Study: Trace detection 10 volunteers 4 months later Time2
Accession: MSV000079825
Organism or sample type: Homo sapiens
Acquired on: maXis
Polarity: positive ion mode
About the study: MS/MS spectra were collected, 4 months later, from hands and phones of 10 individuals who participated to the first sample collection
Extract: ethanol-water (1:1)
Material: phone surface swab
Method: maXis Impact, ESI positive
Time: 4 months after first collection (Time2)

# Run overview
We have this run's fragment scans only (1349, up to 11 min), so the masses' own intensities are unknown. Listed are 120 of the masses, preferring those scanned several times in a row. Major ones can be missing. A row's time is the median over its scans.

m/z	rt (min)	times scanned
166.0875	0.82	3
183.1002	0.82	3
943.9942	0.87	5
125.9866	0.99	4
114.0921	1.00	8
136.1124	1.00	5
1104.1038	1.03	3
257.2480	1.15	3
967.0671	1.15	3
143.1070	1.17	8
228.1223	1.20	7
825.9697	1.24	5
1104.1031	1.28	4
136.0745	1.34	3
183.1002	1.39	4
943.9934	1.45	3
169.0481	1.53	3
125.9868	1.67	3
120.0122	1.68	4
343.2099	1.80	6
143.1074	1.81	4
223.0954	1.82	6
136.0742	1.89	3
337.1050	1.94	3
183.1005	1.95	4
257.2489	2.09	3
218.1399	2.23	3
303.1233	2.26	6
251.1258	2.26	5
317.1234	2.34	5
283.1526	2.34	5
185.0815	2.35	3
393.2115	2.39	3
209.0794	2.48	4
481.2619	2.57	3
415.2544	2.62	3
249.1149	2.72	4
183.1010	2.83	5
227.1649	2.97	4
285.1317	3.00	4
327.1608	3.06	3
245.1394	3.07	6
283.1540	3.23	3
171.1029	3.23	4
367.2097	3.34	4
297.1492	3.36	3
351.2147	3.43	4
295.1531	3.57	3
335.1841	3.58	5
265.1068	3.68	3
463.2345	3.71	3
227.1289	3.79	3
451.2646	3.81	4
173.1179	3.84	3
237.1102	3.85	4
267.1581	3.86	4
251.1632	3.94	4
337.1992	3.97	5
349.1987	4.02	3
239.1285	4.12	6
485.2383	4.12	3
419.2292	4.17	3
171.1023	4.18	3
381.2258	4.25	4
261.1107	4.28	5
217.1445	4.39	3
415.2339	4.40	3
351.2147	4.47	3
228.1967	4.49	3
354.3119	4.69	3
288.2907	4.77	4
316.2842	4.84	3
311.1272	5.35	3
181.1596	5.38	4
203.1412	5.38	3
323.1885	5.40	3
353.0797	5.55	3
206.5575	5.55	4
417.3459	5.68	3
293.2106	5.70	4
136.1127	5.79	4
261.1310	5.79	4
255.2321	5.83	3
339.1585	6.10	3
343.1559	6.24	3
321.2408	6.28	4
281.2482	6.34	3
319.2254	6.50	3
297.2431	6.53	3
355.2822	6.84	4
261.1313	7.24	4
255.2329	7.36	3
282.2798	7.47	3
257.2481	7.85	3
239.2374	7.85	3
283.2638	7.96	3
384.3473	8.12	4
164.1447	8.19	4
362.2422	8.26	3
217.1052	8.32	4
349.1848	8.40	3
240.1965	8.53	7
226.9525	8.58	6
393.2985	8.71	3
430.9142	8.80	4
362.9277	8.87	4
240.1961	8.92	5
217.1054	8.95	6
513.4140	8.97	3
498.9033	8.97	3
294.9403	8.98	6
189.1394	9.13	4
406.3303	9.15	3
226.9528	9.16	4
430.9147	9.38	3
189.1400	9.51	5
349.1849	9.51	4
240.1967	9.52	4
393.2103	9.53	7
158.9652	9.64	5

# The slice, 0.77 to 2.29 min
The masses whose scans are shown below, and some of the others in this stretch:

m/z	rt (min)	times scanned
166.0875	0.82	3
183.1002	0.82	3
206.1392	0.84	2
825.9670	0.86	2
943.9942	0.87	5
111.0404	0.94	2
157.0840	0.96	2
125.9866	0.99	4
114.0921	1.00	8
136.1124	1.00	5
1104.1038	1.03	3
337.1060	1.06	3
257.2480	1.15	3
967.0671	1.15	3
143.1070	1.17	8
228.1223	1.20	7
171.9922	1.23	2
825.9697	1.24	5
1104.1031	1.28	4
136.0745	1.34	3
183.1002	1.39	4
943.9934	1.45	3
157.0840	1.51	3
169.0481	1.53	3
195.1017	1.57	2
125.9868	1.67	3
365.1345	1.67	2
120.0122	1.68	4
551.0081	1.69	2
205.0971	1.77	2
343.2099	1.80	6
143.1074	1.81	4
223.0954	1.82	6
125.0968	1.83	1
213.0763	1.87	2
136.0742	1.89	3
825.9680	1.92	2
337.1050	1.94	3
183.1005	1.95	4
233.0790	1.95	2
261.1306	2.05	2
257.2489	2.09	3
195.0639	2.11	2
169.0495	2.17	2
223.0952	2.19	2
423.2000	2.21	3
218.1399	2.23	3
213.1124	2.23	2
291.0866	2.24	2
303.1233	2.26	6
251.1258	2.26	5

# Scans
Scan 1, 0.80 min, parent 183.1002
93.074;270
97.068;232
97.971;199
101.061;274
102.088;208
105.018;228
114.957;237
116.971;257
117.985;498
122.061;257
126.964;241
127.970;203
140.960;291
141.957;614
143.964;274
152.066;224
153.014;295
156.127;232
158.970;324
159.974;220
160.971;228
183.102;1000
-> Best ion formula, uncertain: C10H15O3+. This scan alone may not settle the call. Much of the strong signal is not assigned to this ion.

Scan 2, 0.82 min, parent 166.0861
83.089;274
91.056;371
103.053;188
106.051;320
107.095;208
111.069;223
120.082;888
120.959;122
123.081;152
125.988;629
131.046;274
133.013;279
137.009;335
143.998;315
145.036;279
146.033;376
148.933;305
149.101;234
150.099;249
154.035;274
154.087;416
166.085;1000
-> C9H12NO2+; most likely C9H11NO2 as [M+H]+. No structure assigned. Much of the strong signal is not assigned to this ion.

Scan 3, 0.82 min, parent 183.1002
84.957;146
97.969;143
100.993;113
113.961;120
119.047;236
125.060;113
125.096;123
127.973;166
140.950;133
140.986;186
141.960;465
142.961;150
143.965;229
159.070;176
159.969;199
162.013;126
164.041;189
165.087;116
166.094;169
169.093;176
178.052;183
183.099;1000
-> Best ion formula, uncertain: C10H15O3+. This scan alone may not settle the call. Much of the strong signal is not assigned to this ion.

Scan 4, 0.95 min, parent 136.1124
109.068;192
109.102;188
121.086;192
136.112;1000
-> Best ion formula, uncertain: C9H14N+.

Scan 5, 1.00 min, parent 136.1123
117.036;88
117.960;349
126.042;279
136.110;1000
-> Best ion formula, uncertain: C9H14N+. This scan alone may not settle the call.

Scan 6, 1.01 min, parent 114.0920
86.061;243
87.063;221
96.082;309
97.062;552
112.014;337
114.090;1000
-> C6H12NO+; most likely C6H11NO as [M+H]+. No structure assigned.

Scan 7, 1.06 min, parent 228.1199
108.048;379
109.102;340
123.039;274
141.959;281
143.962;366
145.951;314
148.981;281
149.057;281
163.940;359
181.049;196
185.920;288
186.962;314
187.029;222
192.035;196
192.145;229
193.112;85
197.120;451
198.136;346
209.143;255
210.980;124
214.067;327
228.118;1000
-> Best ion formula, uncertain: C9H19NNaO4+. This ion alone may not settle the call. Much of the strong signal is not assigned to this ion.

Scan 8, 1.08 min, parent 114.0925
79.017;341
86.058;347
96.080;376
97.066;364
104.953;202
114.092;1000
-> Best ion formula, uncertain: C6H12NO+.

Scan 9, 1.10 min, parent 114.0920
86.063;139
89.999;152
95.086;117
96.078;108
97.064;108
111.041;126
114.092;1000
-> Best ion formula, uncertain: C6H12NO+.

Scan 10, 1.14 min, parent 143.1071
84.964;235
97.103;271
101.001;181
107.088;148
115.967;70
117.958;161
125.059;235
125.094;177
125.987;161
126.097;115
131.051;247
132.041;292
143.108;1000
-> Best ion formula, uncertain: C8H15O2+.

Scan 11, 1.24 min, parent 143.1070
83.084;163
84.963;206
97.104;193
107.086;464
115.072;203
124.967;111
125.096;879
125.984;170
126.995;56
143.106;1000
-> C8H15O2+; most likely C8H14O2 as [M+H]+. No structure assigned.
Annotated peaks:
- 83.084: C6H11+ (C2H4O2 lost)
- 107.086: C8H11+ (2 H2O lost)
- 125.096: C8H13O+ (H2O lost)
- 143.106: C8H15O2+ precursor
Candidates for C8H14O2 [M+H]+, with the chance of each:
- 25% gamma-Octanolactone, CCCCC1CCC(=O)O1
- 3% 2,2,5,5-tetramethyloxolan-3-one, CC1(C)CC(=O)C(C)(C)O1
- 72% none of these

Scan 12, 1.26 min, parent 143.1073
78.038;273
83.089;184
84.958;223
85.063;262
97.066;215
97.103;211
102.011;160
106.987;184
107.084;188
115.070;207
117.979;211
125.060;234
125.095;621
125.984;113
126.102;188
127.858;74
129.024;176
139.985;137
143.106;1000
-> C8H15O2+; most likely C8H14O2 as [M+H]+. No structure assigned.

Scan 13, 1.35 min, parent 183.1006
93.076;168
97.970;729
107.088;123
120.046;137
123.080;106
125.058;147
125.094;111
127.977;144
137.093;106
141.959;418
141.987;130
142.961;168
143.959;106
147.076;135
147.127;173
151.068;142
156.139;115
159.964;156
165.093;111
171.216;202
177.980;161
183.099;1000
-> Best ion formula, uncertain: C10H15O3+. This spectrum alone may not be enough to confirm it. Much of the strong signal is not assigned to this ion.

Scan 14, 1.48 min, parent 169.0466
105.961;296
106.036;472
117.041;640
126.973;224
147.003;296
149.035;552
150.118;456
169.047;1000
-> Best ion formula, uncertain: C6H10NaO4+. This ion alone may not settle the call. Much of the strong signal is not assigned to this ion.

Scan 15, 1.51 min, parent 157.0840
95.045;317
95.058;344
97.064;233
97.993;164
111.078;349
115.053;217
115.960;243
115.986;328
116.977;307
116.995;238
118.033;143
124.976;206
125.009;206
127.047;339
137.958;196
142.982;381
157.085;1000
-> Best ion formula, uncertain: C8H13O3+. This scan alone may not settle the call. Much of the strong signal is not assigned to this ion.

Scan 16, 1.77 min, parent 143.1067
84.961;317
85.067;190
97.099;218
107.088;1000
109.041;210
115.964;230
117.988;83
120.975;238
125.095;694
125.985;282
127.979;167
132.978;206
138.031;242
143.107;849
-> Composition C8H15O2+; not identified further. This scan alone may not settle the call.

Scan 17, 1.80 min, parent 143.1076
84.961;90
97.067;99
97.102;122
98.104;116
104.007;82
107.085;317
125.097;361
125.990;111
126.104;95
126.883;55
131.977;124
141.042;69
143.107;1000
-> C8H15O2+; most likely C8H14O2 as [M+H]+. No structure assigned.
Annotated peaks:
- 97.102: C7H13+ (CH2O2 lost)
- 107.085: C8H11+ (2 H2O lost)
- 125.097: C8H13O+ (H2O lost)
- 143.107: C8H15O2+ precursor
Candidates for C8H14O2 [M+H]+, with the chance of each:
- 17% gamma-Octanolactone, CCCCC1CCC(=O)O1
- 10% 5,5-dimethyloxepan-2-one, CC1(C)CCOC(=O)CC1
- 8% 6,7-dimethyloxepan-2-one, CC1CCCC(=O)OC1C
- 65% none of these

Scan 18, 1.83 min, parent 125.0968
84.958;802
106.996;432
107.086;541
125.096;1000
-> Best ion formula, uncertain: C8H13O+. This ion alone may not settle the call.

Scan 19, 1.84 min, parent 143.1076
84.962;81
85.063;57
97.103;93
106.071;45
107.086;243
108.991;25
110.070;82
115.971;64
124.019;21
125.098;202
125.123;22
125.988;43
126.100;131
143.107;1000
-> Best ion formula, uncertain: C8H15O2+.

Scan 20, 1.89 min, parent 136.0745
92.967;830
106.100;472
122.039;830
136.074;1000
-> Best ion formula, uncertain: C8H10NO+. This scan alone may not settle the call.

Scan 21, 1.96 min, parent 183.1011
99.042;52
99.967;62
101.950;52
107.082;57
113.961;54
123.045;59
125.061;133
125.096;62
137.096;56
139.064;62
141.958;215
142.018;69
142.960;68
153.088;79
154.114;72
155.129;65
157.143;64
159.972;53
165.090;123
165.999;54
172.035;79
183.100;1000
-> Best ion formula, uncertain: C10H15O3+.

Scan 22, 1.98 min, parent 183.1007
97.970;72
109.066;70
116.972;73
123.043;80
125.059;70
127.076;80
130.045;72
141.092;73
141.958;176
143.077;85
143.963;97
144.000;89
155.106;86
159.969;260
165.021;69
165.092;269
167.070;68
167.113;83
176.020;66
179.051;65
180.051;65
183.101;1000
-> Best ion formula, uncertain: C10H15O3+.

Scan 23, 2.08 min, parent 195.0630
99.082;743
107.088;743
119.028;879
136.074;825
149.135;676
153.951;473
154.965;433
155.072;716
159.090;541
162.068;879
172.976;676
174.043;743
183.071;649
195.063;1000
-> Best ion formula, uncertain: C8H12NaO4+. This ion alone may not settle the call.

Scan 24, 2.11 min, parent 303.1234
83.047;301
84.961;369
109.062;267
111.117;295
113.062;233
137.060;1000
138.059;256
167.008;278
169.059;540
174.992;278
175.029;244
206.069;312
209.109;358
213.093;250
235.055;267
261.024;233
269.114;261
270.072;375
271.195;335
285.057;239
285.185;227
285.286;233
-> Best ion formula, uncertain: C17H19O5+. This scan alone may not settle the call. Much of the strong signal is not assigned to this ion.

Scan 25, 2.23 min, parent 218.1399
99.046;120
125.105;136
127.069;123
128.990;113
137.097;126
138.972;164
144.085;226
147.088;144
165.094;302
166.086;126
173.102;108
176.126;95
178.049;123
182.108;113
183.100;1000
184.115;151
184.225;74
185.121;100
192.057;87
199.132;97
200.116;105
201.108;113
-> Best ion formula, uncertain: C10H20NO4+.

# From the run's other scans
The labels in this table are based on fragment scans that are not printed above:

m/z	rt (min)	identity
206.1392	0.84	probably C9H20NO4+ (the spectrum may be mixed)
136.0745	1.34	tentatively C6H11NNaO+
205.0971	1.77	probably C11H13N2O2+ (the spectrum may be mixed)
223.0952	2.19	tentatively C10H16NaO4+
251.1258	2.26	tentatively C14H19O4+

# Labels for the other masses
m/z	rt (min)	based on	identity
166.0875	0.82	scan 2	probably C9H11NO2 [M+H]+ (the spectrum may be mixed)
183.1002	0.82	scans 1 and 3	tentatively C10H15O3+ (the spectrum may be mixed)
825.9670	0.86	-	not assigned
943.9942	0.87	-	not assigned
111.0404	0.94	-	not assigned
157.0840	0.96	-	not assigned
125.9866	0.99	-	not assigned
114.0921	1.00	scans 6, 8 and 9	probably C6H11NO [M+H]+
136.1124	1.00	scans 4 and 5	tentatively C9H14N+
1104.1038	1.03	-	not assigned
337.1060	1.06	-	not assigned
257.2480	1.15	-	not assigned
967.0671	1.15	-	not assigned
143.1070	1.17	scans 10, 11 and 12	probably C8H14O2 [M+H]+
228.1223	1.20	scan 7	tentatively C9H19NNaO4+ (the spectrum may be mixed)
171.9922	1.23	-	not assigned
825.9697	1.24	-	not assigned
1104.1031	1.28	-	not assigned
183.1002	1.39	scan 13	tentatively C10H15O3+ (the spectrum may be mixed)
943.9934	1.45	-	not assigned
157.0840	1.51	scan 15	tentatively C8H13O3+ (the spectrum may be mixed)
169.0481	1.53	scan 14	tentatively C6H10NaO4+ (the spectrum may be mixed)
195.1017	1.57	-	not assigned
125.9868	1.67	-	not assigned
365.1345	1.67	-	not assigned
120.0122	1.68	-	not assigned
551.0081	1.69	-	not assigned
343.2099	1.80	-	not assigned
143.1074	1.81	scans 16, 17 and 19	probably C8H14O2 [M+H]+
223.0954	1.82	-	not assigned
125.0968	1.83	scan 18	tentatively C8H13O+
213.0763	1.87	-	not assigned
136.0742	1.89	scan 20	tentatively C8H10NO+
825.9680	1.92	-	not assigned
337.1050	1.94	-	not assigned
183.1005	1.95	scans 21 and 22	tentatively C10H15O3+
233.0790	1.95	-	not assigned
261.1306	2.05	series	likely an ethoxylated polymer, one of a series with steps of C2H4O
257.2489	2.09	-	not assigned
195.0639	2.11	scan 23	tentatively C8H12NaO4+
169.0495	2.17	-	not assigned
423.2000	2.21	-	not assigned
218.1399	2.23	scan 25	tentatively C10H20NO4+
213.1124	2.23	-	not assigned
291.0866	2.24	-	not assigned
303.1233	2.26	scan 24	tentatively C17H19O5+ (the spectrum may be mixed)